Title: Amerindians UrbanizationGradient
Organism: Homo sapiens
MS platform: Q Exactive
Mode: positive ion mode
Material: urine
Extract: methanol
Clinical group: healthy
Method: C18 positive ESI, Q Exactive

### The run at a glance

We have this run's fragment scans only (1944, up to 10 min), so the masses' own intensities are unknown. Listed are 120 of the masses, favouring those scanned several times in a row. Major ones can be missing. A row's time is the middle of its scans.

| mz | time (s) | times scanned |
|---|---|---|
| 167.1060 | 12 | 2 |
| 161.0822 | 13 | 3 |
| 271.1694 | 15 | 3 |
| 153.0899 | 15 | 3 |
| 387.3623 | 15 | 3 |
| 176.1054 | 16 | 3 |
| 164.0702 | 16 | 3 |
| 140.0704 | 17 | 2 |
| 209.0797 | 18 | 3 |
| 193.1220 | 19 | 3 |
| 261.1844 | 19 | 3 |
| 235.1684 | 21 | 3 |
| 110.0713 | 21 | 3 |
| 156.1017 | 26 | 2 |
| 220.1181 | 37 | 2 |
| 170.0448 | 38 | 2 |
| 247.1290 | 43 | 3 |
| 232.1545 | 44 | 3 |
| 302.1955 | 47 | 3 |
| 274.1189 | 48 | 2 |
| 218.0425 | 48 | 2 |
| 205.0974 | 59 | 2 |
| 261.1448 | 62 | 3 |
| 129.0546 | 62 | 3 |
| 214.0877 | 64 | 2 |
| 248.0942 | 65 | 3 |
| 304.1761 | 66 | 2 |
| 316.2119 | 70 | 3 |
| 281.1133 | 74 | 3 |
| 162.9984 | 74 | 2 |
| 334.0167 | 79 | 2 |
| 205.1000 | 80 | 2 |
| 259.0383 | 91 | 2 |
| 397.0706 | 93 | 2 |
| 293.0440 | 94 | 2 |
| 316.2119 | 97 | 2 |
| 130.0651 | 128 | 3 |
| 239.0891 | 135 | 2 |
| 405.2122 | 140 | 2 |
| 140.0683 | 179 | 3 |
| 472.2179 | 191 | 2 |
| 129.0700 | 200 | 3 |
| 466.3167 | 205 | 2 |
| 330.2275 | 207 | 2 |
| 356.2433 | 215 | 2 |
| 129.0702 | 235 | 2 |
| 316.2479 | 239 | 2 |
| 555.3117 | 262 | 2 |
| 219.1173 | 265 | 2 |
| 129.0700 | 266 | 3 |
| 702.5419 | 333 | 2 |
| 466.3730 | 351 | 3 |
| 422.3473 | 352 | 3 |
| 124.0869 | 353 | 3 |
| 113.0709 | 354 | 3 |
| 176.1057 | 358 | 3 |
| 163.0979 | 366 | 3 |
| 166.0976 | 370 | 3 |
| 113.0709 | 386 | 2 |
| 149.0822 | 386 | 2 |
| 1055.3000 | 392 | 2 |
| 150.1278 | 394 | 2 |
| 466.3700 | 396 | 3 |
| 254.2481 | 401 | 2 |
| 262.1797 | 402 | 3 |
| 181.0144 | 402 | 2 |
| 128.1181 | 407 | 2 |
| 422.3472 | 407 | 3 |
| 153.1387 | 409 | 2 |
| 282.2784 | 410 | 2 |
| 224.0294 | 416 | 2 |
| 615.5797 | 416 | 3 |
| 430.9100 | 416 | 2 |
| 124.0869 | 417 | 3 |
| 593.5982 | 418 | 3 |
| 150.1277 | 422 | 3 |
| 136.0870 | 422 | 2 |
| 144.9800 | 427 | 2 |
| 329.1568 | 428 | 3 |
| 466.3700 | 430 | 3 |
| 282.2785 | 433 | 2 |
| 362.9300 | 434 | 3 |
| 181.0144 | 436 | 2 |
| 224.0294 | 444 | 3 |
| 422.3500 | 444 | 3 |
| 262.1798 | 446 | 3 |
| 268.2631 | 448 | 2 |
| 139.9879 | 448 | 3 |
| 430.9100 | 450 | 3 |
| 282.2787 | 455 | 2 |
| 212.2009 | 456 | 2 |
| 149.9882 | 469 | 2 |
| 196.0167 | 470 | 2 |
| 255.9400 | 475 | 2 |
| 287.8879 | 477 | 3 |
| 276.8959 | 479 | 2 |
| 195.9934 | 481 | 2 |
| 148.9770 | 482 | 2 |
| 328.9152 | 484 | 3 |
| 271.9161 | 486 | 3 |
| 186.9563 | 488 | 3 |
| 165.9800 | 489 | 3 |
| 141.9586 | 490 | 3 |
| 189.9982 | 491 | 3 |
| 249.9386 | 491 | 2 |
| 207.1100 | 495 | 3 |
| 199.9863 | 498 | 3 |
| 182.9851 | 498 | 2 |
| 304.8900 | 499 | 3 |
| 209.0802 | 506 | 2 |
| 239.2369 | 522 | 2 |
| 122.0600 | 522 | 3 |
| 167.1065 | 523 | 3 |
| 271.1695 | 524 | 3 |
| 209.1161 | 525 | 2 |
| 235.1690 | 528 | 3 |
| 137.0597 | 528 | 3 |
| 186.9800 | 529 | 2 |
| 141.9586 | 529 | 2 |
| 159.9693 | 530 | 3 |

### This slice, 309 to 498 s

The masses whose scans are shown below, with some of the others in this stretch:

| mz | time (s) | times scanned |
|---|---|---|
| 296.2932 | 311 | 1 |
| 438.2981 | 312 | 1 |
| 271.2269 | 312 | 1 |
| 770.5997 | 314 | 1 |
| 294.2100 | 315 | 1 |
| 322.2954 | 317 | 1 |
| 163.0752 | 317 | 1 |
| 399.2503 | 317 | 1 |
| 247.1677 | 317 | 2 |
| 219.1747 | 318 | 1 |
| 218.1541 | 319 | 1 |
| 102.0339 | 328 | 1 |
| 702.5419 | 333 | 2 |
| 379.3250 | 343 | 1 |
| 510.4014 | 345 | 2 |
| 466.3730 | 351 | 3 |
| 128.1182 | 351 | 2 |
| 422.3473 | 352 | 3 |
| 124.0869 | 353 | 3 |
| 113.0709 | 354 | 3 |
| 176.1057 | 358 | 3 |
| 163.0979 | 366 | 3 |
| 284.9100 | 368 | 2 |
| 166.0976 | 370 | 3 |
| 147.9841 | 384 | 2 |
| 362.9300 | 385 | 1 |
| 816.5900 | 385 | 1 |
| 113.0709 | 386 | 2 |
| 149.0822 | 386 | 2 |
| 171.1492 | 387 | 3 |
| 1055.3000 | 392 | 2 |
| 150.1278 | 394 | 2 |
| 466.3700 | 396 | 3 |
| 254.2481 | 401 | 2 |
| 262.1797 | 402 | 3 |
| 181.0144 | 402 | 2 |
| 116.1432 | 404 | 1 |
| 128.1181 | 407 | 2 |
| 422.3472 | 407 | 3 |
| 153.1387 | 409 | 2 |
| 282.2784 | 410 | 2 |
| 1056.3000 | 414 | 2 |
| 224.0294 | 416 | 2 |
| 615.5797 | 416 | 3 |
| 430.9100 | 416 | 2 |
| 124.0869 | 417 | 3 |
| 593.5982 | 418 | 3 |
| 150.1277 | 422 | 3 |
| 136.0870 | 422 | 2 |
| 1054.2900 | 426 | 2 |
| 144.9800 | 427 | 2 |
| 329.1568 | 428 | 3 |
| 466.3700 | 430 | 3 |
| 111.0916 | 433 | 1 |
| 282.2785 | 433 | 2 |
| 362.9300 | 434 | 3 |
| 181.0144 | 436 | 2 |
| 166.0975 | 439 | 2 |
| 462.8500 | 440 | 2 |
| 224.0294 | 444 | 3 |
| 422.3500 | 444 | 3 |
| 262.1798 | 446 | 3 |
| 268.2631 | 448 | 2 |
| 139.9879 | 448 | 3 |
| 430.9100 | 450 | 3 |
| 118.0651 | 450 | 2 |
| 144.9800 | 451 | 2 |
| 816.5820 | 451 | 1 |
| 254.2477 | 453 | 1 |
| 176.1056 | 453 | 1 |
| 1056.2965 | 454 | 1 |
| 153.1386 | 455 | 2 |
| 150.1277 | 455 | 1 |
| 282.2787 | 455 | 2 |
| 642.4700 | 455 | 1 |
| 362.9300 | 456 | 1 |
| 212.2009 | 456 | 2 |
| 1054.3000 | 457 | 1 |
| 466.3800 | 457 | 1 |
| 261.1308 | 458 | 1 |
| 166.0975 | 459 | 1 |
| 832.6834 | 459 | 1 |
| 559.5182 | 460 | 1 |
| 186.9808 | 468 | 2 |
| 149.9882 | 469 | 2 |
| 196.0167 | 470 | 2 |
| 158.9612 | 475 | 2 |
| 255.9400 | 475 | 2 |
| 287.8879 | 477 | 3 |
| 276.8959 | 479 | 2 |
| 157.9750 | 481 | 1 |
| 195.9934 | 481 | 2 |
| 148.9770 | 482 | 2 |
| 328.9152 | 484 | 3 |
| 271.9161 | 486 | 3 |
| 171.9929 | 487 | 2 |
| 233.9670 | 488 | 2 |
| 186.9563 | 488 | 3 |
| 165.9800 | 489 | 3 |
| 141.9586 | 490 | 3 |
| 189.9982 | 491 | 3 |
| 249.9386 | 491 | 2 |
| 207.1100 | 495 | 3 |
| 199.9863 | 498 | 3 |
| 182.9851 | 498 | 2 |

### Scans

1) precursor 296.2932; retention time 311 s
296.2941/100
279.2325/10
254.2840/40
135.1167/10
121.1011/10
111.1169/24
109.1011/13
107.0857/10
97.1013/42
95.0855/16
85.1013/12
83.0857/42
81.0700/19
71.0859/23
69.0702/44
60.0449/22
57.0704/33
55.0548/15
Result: Composition C19H38NO+; not identified further. Confidence 0.98.
Fragment ions:
296.2941 = precursor
254.2840 = C17H36N+ loss of C2H2O
135.1167 = C10H15+
121.1011 = C9H13+
111.1169 = C8H15+
109.1011 = C8H13+
107.0857 = C8H11+
97.1013 = C7H13+
95.0855 = C7H11+
85.1013 = C6H13+
83.0857 = C6H11+
81.0700 = C6H9+
71.0859 = C5H11+
69.0702 = C5H9+
60.0449 = C2H6NO+
57.0704 = C4H9+
55.0548 = C4H7+

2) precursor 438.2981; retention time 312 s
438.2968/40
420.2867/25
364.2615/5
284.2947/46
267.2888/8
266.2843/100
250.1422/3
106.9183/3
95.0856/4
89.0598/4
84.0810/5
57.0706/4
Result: Lipid LPE O-16:1 (C21H44NO6P, [M+H]+), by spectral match.
Fragment ions:
438.2968 = precursor
420.2867 = C21H43NO5P+ loss of H2O
364.2615 = C18H39NO4P+ loss of C3H6O2
284.2947 = C18H38NO+
266.2843 = C18H36N+
95.0856 = C7H11+
84.0810 = C5H10N+

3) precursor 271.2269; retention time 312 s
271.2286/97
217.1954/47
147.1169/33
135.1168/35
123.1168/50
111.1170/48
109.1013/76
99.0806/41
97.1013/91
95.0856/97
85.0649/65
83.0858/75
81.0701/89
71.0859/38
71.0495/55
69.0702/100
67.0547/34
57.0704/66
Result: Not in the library, but it fragments like FA 18:2;O offset by -26.0157 = -C2H2. Formula C16H30O3, [M+H]+. Reads as C2H2 fewer. Treat the relationship as a lead only.
Fragment ions:
271.2286 = precursor
217.1954 = C16H25+ loss of 3 H2O
147.1169 = C11H15+
135.1168 = C10H15+
123.1168 = C9H15+
111.1170 = C8H15+
109.1013 = C8H13+
99.0806 = C6H11O+
97.1013 = C7H13+
95.0856 = C7H11+
85.0649 = C5H9O+
83.0858 = C6H11+
81.0701 = C6H9+
71.0859 = C5H11+
71.0495 = C4H7O+
69.0702 = C5H9+
67.0547 = C5H7+
57.0704 = C4H9+

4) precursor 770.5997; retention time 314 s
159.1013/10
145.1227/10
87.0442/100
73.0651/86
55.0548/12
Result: Small ions: 145.1227 C8H17O2+, 87.0442 C4H7O2+, 73.0651 C4H9O+, 55.0548 C4H7+.

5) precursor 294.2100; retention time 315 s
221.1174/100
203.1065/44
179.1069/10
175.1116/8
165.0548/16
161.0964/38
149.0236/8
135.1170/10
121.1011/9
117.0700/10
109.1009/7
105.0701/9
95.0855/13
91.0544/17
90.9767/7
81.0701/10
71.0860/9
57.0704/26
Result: Small ions: 91.0544 C7H7+, 81.0701 C6H9+, 71.0860 C5H11+, 57.0704 C4H9+.

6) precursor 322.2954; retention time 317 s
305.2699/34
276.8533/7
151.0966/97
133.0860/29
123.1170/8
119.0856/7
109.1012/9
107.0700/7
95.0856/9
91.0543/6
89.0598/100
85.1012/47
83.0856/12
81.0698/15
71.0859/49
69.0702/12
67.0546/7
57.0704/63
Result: Likely formula C17H36O4 ([M+NH4]+, ion C17H40NO4+). Confidence 0.98. Class: Organooxygen compounds.
Fragment ions:
305.2699 = C17H37O4+ loss of NH3
151.0966 = C6H15O4+
123.1170 = C9H15+
119.0856 = C9H11+
109.1012 = C8H13+
107.0700 = C4H11O3+
95.0856 = C7H11+
91.0543 = C7H7+
85.1012 = C6H13+
83.0856 = C6H11+
81.0698 = C6H9+
71.0859 = C5H11+
69.0702 = C5H9+
67.0546 = C5H7+
57.0704 = C4H9+
Candidates for C17H36O4 [M+NH4]+, with the chance of each:
2-[2-(2-undecoxyethoxy)ethoxy]ethanol, CCCCCCCCCCCOCCOCCOCCO 44%
2-[2-[2-(8-methyldecoxy)ethoxy]ethoxy]ethanol, CCC(C)CCCCCCCOCCOCCOCCO 4%
none of these 52%

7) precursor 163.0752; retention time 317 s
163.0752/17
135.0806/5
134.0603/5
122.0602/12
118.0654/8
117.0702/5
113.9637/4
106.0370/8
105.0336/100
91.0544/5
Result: Composition C10H11O2+; not identified further. Confidence 1.00.
Fragment ions:
163.0752 = precursor
135.0806 = C9H11O+ loss of CO
117.0702 = C9H9+ loss of CH2O2
105.0336 = C7H5O+ loss of C3H6O
91.0544 = C7H7+ loss of C3H4O2
Candidates for C10H10O2 [M+H]+, with the chance of each:
Benzoylacetone, CC(=O)CC(=O)c1ccccc1 48%
Allyl benzoate, C=CCOC(=O)c1ccccc1 10%
none of these 42%

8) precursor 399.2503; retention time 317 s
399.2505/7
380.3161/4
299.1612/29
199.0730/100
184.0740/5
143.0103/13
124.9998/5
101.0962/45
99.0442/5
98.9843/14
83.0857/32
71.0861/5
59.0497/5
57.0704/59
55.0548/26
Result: Best structure, with high confidence: Tri(butoxyethyl)phosphate, CCCCOCCOP(=O)(OCCOCCCC)OCCOCCCC (C18H39O7P, [M+H]+). Confidence 0.97.
Fragment ions:
399.2505 = precursor
299.1612 = C12H28O6P+
199.0730 = C6H16O5P+
143.0103 = C2H8O5P+
124.9998 = C2H6O4P+
101.0962 = C6H13O+
99.0442 = C5H7O2+
98.9843 = H4O4P+
83.0857 = C6H11+
71.0861 = C5H11+
59.0497 = C3H7O+
57.0704 = C4H9+
55.0548 = C4H7+
Candidates for C18H39O7P [M+H]+, with the chance of each:
Tri(butoxyethyl)phosphate, CCCCOCCOP(=O)(OCCOCCCC)OCCOCCCC 97%
none of these 3%

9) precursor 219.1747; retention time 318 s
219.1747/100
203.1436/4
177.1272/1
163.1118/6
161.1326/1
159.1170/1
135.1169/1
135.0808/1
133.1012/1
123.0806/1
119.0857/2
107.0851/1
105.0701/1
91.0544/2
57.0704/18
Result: Composition C15H23O+; not identified further. Confidence 1.00.
Fragment ions:
219.1747 = precursor
203.1436 = C14H19O+ loss of CH4
177.1272 = C12H17O+ loss of C3H6
163.1118 = C11H15O+ loss of C4H8
161.1326 = C12H17+ loss of C3H6O
159.1170 = C12H15+ loss of C3H8O
135.0808 = C9H11O+ loss of C6H12
133.1012 = C10H13+ loss of C5H10O
123.0806 = C8H11O+ loss of C7H12
119.0857 = C9H11+
107.0851 = C8H11+
105.0701 = C8H9+
91.0544 = C7H7+
57.0704 = C4H9+

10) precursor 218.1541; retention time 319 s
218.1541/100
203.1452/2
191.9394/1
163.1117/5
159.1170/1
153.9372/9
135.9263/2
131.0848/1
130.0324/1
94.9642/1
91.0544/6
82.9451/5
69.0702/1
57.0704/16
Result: Composition C14H20NO+; not identified further. Confidence 0.98.
Fragment ions:
218.1541 = precursor
163.1117 = C11H15O+ loss of C3H5N
159.1170 = C12H15+ loss of C2H5NO
131.0848 = C10H11+ loss of C4H9NO
91.0544 = C7H7+
69.0702 = C5H9+
57.0704 = C4H9+

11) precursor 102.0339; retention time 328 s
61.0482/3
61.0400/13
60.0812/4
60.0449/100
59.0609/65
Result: Unassigned.

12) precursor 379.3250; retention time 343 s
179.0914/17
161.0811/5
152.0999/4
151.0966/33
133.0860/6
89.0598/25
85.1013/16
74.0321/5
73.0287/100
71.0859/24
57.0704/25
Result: Likely formula C20H40O5 ([M+NH4]+, ion C20H44NO5+). What was isolated is the M+1 isotope of that ion. Confidence 0.86.

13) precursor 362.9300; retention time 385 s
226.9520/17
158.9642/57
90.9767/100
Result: Reads as salt cluster ion. Confidence 0.97.

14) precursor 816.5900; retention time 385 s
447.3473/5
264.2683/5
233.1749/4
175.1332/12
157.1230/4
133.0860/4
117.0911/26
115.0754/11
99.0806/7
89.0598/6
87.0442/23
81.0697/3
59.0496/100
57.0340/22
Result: Likely the lipid PC O-38:5 (C46H84NO7P, [M+Na]+). Another ion of the same compound would help confirm this. Confidence 0.75.
Fragment ions:
264.2683 = C18H34N+
233.1749 = C12H25O4+
175.1332 = C9H19O3+
117.0911 = C6H13O2+
115.0754 = C6H11O2+
99.0806 = C6H11O+
87.0442 = C4H7O2+
59.0496 = C3H7O+
57.0340 = C3H5O+

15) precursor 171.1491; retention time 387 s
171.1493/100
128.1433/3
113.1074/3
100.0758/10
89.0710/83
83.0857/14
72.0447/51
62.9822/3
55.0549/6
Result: [M+H]+ of C9H18N2O; a weak lead is 3-Cyclohexyl-1,1-dimethylurea, CN(C)C(=O)NC1CCCCC1 or something close to it. Confidence 0.57.
Fragment ions:
171.1493 = precursor
100.0758 = C5H10NO+ loss of C4H9N
89.0710 = C3H9N2O+ loss of C6H10
83.0857 = C6H11+ loss of C3H8N2O
72.0447 = C3H6NO+ loss of C6H13N
55.0549 = C4H7+
Candidates for C9H18N2O [M+H]+, with the chance of each:
3-Cyclohexyl-1,1-dimethylurea, CN(C)C(=O)NC1CCCCC1 45%
none of these 55%

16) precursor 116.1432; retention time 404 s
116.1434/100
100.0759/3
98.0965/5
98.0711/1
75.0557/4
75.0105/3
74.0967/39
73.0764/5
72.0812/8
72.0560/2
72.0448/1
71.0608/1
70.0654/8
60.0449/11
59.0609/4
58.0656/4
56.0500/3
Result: Tentative composition C7H18N+. This spectrum alone may not be enough to confirm it. Confidence 0.79.
Fragment ions:
116.1434 = precursor
74.0967 = C4H12N+ loss of C3H6
72.0812 = C4H10N+ loss of C3H8
58.0656 = C3H8N+ loss of C4H10

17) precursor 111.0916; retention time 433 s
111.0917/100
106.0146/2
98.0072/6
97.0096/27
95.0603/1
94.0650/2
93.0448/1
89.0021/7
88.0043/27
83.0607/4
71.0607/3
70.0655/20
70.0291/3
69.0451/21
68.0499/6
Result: Composition C6H11N2+; not identified further.

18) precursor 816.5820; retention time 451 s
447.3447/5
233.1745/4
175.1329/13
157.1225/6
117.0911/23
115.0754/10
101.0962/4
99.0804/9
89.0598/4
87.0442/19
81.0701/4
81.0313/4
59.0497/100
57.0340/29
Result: Small ions: 157.1225 C9H17O2+, 87.0442 C4H7O2+, 59.0497 C3H7O+, 57.0340 C3H5O+.

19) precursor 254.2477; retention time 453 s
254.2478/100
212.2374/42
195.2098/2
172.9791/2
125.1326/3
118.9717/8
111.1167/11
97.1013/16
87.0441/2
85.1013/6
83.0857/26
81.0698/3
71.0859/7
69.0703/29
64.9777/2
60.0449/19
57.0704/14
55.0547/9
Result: Likely formula C16H31NO ([M+H]+, ion C16H32NO+). Confidence 0.81.
Fragment ions:
254.2478 = precursor
212.2374 = C14H30N+ loss of C2H2O
195.2098 = C14H27+ loss of C2H5NO
125.1326 = C9H17+
111.1167 = C8H15+
97.1013 = C7H13+
85.1013 = C6H13+
83.0857 = C6H11+
81.0698 = C6H9+
71.0859 = C5H11+
69.0703 = C5H9+
60.0449 = C2H6NO+
57.0704 = C4H9+
55.0547 = C4H7+

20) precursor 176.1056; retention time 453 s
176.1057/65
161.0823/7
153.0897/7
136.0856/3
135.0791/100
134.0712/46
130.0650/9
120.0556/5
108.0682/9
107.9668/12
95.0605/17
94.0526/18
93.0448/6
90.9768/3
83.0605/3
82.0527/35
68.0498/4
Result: Small ions: 134.0712 C7H8N3+, 130.0650 C9H8N+.

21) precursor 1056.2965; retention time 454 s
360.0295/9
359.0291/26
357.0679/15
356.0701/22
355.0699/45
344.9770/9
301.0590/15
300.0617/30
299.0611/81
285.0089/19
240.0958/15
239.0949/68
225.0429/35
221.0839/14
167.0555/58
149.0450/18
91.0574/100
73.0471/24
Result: Reads as siloxane background ion. Confidence 0.95.

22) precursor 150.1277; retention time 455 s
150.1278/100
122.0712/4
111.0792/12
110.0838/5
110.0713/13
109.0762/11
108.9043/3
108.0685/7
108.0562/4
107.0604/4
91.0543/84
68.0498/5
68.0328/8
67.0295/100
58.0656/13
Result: Composition C10H16N+; not identified further.

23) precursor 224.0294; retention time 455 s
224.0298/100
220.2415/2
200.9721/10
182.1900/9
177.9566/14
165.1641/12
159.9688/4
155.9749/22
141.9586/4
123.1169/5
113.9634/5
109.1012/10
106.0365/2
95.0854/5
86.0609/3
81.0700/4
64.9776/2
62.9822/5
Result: Reads as inorganic or metal-containing ion. A better scan would help confirm this. Confidence 0.78.

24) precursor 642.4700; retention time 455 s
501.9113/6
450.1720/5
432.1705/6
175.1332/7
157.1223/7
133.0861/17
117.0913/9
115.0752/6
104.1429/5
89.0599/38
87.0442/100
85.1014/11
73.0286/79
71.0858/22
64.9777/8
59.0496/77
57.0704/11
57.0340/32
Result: Small ions: 133.0861 C6H13O3+, 117.0913 C6H13O2+, 89.0599 C4H9O2+, 87.0442 C4H7O2+, 85.1014 C6H13+, 73.0286 C3H5O2+, 71.0858 C5H11+, 59.0496 C3H7O+, 57.0704 C4H9+, 57.0340 C3H5O+. Ranked ion formulas (unconfirmed): C32H69NO9P+ 0.23.

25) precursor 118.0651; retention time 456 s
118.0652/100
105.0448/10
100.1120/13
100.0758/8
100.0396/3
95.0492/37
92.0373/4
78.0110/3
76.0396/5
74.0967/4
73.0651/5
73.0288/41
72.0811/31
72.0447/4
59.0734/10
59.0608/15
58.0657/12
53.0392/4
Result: Composition C8H8N+; not identified further.

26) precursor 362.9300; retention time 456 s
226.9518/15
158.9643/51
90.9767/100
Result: Reads as salt cluster ion. Confidence 0.97.

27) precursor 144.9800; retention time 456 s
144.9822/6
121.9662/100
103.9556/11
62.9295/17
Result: Reads as inorganic or metal-containing ion. A better scan would help confirm this. Confidence 0.75.

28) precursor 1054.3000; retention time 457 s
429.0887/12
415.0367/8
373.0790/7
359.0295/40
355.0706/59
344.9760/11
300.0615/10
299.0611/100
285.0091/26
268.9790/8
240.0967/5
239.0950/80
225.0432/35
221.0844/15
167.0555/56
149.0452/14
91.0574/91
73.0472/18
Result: Reads as siloxane background ion. Confidence 0.95.

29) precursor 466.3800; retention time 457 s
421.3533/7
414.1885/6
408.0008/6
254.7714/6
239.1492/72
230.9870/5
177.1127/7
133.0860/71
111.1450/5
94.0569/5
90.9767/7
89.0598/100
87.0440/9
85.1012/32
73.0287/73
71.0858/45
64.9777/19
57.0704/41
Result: Small ions: 89.0598 C4H9O2+, 87.0440 C4H7O2+, 85.1012 C6H13+, 73.0287 C3H5O2+, 71.0858 C5H11+, 57.0704 C4H9+.

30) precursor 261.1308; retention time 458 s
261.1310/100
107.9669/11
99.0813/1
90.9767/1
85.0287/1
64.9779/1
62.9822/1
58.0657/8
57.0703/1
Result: Small ions: 99.0813 C6H11O+, 58.0657 C3H8N+, 57.0703 C4H9+.

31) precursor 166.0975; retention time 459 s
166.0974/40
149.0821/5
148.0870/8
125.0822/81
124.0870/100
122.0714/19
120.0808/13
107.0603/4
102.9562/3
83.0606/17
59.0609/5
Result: Likely formula C8H11N3O ([M+H]+, ion C8H12N3O+). Confidence 0.87.
Fragment ions:
166.0974 = precursor
148.0870 = C8H10N3+ loss of H2O
124.0870 = C6H10N3+ loss of C2H2O
122.0714 = C6H8N3+ loss of C2H4O
107.0603 = C6H7N2+ loss of C2H5NO
83.0606 = C4H7N2+ loss of C4H5NO
59.0609 = C2H7N2+
Candidates for C8H11N3O [M+H]+, with the chance of each:
N-(2,5-dimethylpyrimidin-4-yl)acetamide, CC(=O)Nc1nc(C)ncc1C (in silico) 9%
CC(=O)Nc1cnc(C)nc1C (in silico) 4%
CC(=O)Nc1nc(C)cnc1C (in silico) 4%
none of these 83%

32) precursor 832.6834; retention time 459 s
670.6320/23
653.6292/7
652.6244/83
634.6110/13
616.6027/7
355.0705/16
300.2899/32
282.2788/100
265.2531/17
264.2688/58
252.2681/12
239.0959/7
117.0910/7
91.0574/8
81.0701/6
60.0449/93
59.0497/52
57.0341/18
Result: Likely the lipid HexCer 41:0;O4 (C47H93NO10, [M+H]+). A better scan would help confirm this. Confidence 0.73.
Fragment ions:
670.6320 = C41H84NO5+
652.6244 = C41H82NO4+
634.6110 = C41H80NO3+
300.2899 = C18H38NO2+
282.2788 = C18H36NO+
265.2531 = C18H33O+
264.2688 = C18H34N+
252.2681 = C17H34N+
117.0910 = C6H13O2+
81.0701 = C6H9+
60.0449 = C2H6NO+
59.0497 = C3H7O+
57.0341 = C3H5O+

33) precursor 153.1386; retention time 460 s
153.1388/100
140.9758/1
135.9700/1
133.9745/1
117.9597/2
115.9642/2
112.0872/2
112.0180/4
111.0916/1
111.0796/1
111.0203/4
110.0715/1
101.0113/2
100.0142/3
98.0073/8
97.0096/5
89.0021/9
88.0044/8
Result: Composition C9H17N2+; not identified further. A better scan would help confirm this.

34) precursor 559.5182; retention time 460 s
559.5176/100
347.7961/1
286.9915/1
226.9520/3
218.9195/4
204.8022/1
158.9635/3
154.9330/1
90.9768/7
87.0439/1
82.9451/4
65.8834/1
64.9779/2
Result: Reads as inorganic or metal-containing ion. Confidence 0.80.

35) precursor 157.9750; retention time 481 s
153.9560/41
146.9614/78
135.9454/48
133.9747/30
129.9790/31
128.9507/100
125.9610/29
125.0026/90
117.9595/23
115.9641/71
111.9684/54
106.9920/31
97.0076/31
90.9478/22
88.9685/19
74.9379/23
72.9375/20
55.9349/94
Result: Reads as inorganic or metal-containing ion. Confidence 0.80.

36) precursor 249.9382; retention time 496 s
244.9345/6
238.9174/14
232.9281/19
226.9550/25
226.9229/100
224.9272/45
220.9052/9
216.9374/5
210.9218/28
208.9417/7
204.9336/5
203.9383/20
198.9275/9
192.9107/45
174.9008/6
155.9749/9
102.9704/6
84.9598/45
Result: Reads as inorganic or metal-containing ion. Confidence 0.80.

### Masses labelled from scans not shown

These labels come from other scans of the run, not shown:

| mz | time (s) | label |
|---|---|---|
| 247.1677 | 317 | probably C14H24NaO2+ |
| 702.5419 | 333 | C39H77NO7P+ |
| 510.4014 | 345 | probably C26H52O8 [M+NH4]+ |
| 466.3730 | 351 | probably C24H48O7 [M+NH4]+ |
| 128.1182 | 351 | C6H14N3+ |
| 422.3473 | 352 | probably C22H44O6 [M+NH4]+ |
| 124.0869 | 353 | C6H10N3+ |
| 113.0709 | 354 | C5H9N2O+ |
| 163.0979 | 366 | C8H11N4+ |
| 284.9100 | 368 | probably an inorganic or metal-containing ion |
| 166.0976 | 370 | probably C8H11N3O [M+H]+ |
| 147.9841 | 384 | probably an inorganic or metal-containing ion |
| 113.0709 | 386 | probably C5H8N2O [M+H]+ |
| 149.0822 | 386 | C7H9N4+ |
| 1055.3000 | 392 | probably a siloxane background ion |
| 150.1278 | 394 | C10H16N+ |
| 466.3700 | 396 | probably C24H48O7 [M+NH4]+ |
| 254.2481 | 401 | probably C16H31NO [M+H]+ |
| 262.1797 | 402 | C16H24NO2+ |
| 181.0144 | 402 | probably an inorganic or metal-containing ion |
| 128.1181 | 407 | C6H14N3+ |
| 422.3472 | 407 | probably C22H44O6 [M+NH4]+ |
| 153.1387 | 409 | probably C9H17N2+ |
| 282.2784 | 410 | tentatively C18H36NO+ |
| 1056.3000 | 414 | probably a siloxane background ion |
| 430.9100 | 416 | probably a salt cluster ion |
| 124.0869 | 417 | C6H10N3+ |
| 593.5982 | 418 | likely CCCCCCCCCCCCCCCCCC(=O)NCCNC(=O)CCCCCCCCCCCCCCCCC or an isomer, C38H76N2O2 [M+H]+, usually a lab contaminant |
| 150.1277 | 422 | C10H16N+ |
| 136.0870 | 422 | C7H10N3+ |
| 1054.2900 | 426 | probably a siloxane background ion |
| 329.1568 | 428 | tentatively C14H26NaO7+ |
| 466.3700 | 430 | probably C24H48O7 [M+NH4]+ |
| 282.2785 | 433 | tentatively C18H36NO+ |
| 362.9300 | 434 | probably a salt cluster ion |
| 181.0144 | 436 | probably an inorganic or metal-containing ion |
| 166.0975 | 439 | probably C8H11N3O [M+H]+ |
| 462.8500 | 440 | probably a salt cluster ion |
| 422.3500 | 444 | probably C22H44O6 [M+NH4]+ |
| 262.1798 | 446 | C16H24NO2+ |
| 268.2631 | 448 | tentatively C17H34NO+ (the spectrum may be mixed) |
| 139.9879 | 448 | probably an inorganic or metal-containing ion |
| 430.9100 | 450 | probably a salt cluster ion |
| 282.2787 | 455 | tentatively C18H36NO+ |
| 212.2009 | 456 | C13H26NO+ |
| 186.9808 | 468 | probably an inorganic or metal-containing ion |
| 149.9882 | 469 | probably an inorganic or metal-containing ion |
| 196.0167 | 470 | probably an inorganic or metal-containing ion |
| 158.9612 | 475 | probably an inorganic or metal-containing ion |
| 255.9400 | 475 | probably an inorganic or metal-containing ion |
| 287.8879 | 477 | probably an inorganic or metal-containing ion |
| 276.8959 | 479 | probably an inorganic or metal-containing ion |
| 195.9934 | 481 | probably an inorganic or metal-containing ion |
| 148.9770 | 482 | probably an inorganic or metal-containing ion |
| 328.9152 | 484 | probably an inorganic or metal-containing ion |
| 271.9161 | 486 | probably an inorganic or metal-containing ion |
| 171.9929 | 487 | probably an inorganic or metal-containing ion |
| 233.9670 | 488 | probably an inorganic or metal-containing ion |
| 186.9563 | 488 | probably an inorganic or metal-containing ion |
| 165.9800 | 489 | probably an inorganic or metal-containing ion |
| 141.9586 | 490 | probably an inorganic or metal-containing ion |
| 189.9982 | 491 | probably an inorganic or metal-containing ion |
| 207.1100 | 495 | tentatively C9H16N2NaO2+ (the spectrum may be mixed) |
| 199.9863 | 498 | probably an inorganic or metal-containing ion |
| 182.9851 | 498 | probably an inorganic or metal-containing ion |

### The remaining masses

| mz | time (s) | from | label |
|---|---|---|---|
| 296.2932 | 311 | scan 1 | C19H38NO+ |
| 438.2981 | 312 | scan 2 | putatively LPE O-16:1, C21H44NO6P [M+H]+ |
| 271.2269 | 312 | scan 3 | probably C16H30O3 [M+H]+ |
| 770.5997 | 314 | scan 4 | unassigned |
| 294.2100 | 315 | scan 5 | unassigned |
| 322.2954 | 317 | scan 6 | probably C17H36O4 [M+NH4]+ |
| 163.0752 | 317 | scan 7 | C10H11O2+ |
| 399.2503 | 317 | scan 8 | Tri(butoxyethyl)phosphate, C18H39O7P [M+H]+, usually a lab contaminant |
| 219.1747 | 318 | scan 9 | C15H23O+ |
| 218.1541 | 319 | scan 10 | C14H20NO+ |
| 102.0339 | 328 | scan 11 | unassigned |
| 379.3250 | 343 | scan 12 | perhaps an isotope peak of C20H44NO5+ |
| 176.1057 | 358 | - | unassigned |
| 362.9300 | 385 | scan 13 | probably a salt cluster ion |
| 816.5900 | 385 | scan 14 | likely PC O-38:5, C46H84NO7P [M+Na]+ |
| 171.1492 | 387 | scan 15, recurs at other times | tentatively 3-Cyclohexyl-1,1-dimethylurea or an isomer, C9H18N2O [M+H]+ (perhaps background, or a peak's tail) |
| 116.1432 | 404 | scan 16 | tentatively C7H18N+ |
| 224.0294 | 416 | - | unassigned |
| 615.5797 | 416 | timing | probably [M+Na]+ of the molecule that gives 593.5982 (C38H76N2O2), usually a lab contaminant |
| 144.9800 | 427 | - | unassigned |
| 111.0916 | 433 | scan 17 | probably C6H11N2+ |
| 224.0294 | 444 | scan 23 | probably an inorganic or metal-containing ion |
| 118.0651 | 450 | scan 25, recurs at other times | probably C8H8N+ (perhaps background, or a peak's tail) |
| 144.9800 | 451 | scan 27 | probably an inorganic or metal-containing ion |
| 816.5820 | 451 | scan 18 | unassigned |
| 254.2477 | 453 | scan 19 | probably C16H31NO [M+H]+ |
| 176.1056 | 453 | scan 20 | unassigned |
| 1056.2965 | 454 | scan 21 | probably a siloxane background ion |
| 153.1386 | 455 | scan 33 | probably C9H17N2+ |
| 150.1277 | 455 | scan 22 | probably C10H16N+ |
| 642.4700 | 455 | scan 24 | unassigned |
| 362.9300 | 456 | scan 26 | probably a salt cluster ion |
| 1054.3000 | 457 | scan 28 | probably a siloxane background ion |
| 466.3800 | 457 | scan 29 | unassigned |
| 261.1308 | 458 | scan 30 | unassigned |
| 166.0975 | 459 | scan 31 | probably C8H11N3O [M+H]+ |
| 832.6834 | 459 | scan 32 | likely HexCer 41:0;O4, C47H93NO10 [M+H]+ |
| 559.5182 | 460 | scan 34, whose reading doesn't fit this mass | unassigned |
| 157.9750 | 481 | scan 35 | probably an inorganic or metal-containing ion |
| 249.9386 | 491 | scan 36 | probably an inorganic or metal-containing ion |

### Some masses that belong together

- At 418 s, 2 masses probably come from one molecule, likely CCCCCCCCCCCCCCCCCC(=O)NCCNC(=O)CCCCCCCCCCCCCCCCC or an isomer (C38H76N2O2), usually a lab contaminant: 593.5982 [M+H]+ and 615.5797 [M+Na]+.